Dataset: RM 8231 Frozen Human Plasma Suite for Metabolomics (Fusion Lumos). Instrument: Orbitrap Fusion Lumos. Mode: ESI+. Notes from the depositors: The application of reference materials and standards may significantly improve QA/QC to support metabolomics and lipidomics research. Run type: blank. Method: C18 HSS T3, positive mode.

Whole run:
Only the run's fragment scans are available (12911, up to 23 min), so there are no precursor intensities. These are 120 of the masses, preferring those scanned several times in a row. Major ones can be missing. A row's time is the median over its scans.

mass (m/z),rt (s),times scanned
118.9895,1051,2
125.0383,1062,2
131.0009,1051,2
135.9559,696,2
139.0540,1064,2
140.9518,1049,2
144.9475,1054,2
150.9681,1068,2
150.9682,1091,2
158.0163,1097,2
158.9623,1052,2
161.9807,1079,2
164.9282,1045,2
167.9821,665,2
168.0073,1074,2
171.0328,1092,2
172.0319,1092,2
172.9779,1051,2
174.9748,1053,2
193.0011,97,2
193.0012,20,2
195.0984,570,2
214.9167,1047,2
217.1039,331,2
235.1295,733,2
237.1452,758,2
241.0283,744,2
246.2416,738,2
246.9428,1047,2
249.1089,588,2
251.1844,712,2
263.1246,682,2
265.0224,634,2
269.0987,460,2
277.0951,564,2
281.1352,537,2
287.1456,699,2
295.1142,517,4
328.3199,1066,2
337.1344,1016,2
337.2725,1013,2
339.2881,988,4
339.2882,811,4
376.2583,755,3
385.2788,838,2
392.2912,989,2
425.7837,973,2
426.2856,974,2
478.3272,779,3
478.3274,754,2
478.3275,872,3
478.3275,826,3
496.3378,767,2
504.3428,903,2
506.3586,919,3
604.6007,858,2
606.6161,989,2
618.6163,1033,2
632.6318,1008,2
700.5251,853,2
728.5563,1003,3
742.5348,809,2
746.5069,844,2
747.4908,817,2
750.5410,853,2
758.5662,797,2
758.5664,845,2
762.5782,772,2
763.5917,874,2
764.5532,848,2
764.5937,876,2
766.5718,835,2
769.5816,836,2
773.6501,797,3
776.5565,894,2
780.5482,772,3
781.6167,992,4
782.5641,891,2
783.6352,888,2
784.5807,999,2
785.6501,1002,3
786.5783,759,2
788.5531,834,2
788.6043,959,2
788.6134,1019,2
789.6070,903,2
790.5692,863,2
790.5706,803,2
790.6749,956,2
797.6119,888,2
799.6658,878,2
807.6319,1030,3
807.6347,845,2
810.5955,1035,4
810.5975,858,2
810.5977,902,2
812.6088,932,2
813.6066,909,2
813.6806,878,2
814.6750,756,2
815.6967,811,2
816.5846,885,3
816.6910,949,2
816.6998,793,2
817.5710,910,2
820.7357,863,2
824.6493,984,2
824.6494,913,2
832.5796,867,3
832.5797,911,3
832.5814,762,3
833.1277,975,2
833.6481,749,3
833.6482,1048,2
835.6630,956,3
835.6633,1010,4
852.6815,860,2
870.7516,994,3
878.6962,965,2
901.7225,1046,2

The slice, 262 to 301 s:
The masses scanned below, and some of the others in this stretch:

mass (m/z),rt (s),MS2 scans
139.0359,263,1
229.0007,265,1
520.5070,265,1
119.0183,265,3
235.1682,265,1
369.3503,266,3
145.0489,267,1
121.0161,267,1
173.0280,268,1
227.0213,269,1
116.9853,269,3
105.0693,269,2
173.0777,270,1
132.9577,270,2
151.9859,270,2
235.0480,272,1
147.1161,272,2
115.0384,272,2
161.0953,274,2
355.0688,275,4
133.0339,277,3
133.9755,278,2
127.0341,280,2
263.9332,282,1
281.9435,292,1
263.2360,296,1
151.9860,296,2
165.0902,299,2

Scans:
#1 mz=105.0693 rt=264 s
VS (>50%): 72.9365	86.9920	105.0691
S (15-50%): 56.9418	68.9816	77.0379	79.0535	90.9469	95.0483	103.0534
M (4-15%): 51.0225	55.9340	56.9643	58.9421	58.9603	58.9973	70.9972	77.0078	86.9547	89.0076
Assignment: Tentative composition C8H9+. May be an in-source fragment. Some main peaks are unassigned, so the spectrum may be mixed.

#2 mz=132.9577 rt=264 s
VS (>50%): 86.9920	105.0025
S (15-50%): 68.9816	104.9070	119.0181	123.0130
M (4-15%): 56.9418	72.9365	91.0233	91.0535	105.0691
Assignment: Formula: undetermined. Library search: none.

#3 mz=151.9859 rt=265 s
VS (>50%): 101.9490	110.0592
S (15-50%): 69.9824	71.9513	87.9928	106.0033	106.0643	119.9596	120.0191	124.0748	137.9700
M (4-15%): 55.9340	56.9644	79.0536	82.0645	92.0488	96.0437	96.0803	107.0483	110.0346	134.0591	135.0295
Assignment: Precursor loses CH4O to 119.9596. Formula: undetermined. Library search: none.

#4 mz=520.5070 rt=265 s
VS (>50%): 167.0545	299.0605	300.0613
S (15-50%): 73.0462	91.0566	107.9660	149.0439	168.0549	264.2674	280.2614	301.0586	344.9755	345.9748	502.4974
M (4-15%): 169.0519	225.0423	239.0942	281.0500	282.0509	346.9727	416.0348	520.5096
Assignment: Tentative composition C34H66NO2+. The call may need more than this one scan. Some main peaks are unassigned, so the spectrum may be mixed.

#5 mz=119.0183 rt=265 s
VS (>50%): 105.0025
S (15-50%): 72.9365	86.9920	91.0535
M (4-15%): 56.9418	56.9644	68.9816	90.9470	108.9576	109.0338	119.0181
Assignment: Reads as magnesium adduct ion (MgC2H7O4+). Estimated probability 0.97.

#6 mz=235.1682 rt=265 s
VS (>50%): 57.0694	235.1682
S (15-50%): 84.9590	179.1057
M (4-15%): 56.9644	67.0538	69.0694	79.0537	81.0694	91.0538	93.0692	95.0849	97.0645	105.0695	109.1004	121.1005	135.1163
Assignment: [M+H]+ of C15H22O2; a weak lead is 3,5-Ditert-butyl-4-hydroxybenzaldehyde, CC(C)(C)c1cc(C=O)cc(C(C)(C)C)c1O or something close to it. Estimated probability 0.53.
Chance of each structure for C15H22O2 [M+H]+:
0.36 3,5-Ditert-butyl-4-hydroxybenzaldehyde, CC(C)(C)c1cc(C=O)cc(C(C)(C)C)c1O
0.12 3,5-Di-tert-butylsalicylaldehyde, CC(C)(C)c1cc(C=O)c(O)c(C(C)(C)C)c1
0.52 none of these
Peaks:
57.0694 C4H9+
67.0538 C5H7+
69.0694 C5H9+
79.0537 C6H7+
81.0694 C6H9+
91.0538 C7H7+
93.0692 C7H9+
95.0849 C7H11+
97.0645 C6H9O+
105.0695 C8H9+
109.1004 C8H13+
121.1005 C9H13+
135.1163 C10H15+
179.1057 C11H15O2+ (C4H8 lost)
235.1682 C15H23O2+ (precursor)

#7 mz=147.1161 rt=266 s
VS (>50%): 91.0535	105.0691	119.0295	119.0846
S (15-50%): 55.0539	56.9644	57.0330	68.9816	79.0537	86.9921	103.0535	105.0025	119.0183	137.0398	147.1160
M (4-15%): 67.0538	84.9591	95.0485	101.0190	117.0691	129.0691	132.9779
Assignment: Ion formula C11H15+; adduct and structure open.

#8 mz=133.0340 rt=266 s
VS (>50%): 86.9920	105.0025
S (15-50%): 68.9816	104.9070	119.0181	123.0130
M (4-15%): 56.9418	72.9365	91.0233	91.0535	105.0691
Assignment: Reads as magnesium adduct ion (MgC3H9O4+). Estimated probability 0.97.

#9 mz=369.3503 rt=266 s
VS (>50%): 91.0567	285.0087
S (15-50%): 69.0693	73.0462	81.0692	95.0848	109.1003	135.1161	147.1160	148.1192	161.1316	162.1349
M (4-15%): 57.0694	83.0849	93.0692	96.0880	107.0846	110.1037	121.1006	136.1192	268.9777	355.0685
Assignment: Ion formula C27H45+; adduct and structure open. This scan alone may not settle the call. Some main peaks are unassigned, so the spectrum may be mixed.

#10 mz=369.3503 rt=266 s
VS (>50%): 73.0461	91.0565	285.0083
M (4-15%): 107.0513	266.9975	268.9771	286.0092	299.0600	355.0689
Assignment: Likely siloxane background ion. Estimated probability 0.95.

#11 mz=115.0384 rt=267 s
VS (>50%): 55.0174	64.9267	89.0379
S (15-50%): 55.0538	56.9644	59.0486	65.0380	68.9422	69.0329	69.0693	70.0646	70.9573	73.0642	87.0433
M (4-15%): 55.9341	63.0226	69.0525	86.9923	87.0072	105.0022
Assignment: Precursor loses CO to 87.0433, C2H4 to 87.0072, CH2O2 to 69.0329, C2H4O2 to 55.0174. Small ions: 87.0433 C4H7O2+, 87.0072 C3H3O3+, 69.0329 C4H5O+, 65.0380 C5H5+, 63.0226 C5H3+, 59.0486 C3H7O+, 55.0538 C4H7+, 55.0174 C3H3O+. Formula: undetermined. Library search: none.

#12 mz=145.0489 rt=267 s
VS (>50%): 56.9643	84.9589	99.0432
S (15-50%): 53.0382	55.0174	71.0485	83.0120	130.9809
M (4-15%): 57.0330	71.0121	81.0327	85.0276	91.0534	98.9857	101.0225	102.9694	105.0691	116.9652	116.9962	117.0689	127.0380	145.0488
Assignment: Ion formula C6H9O4+; adduct and structure open. Some main peaks are unassigned, so the spectrum may be mixed.

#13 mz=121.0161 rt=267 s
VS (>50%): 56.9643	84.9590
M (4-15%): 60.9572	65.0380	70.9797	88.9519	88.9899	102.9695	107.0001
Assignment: Reads as calcium adduct ion (CaC2H9O3+). Estimated probability 0.84.

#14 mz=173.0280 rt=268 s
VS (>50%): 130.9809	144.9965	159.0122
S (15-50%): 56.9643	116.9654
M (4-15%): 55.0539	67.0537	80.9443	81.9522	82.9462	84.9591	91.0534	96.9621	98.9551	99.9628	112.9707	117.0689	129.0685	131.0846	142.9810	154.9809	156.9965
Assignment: Likely inorganic or metal-containing ion. This scan alone may not settle the call. Estimated probability 0.78.

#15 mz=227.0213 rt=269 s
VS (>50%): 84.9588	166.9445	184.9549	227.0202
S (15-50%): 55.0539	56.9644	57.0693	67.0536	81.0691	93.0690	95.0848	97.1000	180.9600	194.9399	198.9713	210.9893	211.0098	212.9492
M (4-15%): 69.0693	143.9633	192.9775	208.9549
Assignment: Small ions: 69.0693 C5H9+, 67.0536 C5H7+, 57.0693 C4H9+, 55.0539 C4H7+. Formula: undetermined. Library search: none.

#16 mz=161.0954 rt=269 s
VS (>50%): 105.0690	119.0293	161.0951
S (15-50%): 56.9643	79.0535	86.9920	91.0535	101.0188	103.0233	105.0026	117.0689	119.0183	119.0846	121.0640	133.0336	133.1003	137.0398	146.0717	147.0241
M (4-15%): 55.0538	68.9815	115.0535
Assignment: Ion formula C11H13O+; adduct and structure open.

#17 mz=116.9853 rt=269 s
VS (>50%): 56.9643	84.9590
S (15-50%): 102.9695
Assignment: Likely inorganic or metal-containing ion. Estimated probability 0.80.

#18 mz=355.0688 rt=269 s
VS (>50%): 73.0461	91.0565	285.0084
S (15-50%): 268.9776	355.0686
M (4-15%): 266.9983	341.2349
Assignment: Likely siloxane background ion. Estimated probability 0.95.

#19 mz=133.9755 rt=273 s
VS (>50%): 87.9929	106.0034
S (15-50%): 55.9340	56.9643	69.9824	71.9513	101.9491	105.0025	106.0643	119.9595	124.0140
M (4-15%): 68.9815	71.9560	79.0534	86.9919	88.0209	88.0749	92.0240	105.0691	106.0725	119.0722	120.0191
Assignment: Precursor loses CH4O to 101.9491. Formula: undetermined. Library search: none.

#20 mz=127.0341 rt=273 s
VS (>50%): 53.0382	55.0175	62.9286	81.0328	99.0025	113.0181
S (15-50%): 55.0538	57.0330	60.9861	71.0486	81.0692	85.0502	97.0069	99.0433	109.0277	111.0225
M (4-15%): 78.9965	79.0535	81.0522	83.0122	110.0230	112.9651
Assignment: Precursor loses C2H4 to 99.0025. Small ions: 71.0486 C4H7O+. Formula: undetermined. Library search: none.

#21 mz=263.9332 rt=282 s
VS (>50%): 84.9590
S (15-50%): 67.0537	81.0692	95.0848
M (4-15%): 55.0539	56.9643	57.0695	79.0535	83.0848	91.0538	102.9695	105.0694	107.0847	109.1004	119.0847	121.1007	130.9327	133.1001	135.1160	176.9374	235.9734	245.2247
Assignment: Likely inorganic or metal-containing ion. This scan alone may not settle the call. Estimated probability 0.78.

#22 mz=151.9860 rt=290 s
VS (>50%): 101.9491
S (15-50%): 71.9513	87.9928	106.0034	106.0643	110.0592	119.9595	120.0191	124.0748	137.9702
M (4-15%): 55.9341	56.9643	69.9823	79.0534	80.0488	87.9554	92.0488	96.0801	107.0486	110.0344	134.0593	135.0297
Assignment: Precursor loses CH4O to 119.9595. Formula: undetermined. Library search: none.

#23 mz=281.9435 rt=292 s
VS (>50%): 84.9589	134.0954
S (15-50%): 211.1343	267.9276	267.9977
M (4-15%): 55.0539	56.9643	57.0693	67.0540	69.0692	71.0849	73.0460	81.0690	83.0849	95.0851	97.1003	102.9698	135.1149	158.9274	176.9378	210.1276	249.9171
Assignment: Precursor loses CH4O to 249.9171. Small ions: 81.0690 C6H9+, 71.0849 C5H11+, 69.0692 C5H9+, 67.0540 C5H7+, 57.0693 C4H9+, 55.0539 C4H7+. Formula: undetermined. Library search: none.

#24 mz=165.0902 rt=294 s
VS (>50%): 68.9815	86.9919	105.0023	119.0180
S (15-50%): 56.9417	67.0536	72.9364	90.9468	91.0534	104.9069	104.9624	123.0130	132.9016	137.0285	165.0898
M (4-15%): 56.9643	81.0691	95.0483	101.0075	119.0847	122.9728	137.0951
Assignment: Tentative composition C10H13O2+. This scan alone may not settle the call. Some main peaks are unassigned, so the spectrum may be mixed.

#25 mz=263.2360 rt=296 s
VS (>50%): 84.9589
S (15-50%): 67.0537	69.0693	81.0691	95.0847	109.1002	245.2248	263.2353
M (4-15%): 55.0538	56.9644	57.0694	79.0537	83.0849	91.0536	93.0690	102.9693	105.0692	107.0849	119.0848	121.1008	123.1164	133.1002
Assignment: Ion formula C18H31O+; adduct and structure open. Estimated probability 1.00.
Peaks:
55.0538 C4H7+
57.0694 C4H9+
67.0537 C5H7+
69.0693 C5H9+
79.0537 C6H7+
81.0691 C6H9+
83.0849 C6H11+
91.0536 C7H7+
93.0690 C7H9+
95.0847 C7H11+
105.0692 C8H9+
107.0849 C8H11+
109.1002 C8H13+
119.0848 C9H11+
121.1008 C9H13+
123.1164 C9H15+
133.1002 C10H13+
245.2248 C18H29+ (H2O lost)
263.2353 C18H31O+ (precursor)

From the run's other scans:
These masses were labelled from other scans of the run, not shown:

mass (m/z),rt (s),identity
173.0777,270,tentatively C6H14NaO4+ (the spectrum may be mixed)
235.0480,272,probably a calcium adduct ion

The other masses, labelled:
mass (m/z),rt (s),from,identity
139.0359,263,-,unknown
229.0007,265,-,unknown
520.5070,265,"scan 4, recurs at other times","tentatively C34H66NO2+ (the spectrum may be mixed) (perhaps background, or a peak's tail)"
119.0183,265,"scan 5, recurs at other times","probably a magnesium adduct ion (perhaps background, or a peak's tail)"
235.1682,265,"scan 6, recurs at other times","tentatively 3,5-Ditert-butyl-4-hydroxybenzaldehyde or an isomer, C15H22O2 [M+H]+, usually a lab contaminant (perhaps background, or a peak's tail)"
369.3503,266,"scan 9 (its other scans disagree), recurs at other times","probably C27H45+ (the spectrum may be mixed) (perhaps background, or a peak's tail)"
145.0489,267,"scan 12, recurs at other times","probably C6H9O4+ (the spectrum may be mixed) (perhaps background, or a peak's tail)"
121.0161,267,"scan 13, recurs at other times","probably a calcium adduct ion (perhaps background, or a peak's tail)"
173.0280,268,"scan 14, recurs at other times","probably an inorganic or metal-containing ion (perhaps background, or a peak's tail)"
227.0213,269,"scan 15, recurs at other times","unknown (perhaps background, or a peak's tail)"
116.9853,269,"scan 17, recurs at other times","probably an inorganic or metal-containing ion (perhaps background, or a peak's tail)"
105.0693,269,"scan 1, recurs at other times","tentatively C8H9+ (the spectrum may be mixed) (perhaps background, or a peak's tail)"
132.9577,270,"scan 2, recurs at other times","unknown (perhaps background, or a peak's tail)"
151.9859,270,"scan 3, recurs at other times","unknown (perhaps background, or a peak's tail)"
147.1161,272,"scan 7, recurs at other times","probably C11H15+ (perhaps background, or a peak's tail)"
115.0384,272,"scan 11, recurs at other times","unknown (perhaps background, or a peak's tail)"
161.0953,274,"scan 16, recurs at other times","probably C11H13O+ (perhaps background, or a peak's tail)"
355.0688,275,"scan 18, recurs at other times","probably a siloxane background ion (perhaps background, or a peak's tail)"
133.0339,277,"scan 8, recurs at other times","probably a magnesium adduct ion (perhaps background, or a peak's tail)"
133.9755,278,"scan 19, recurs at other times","unknown (perhaps background, or a peak's tail)"
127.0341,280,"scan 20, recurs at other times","unknown (perhaps background, or a peak's tail)"
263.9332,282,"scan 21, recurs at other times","probably an inorganic or metal-containing ion (perhaps background, or a peak's tail)"
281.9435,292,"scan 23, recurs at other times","unknown (perhaps background, or a peak's tail)"
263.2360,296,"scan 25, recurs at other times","C18H31O+ (perhaps background, or a peak's tail)"
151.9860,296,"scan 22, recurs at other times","unknown (perhaps background, or a peak's tail)"
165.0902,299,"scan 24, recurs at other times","tentatively C10H13O2+ (the spectrum may be mixed) (perhaps background, or a peak's tail)"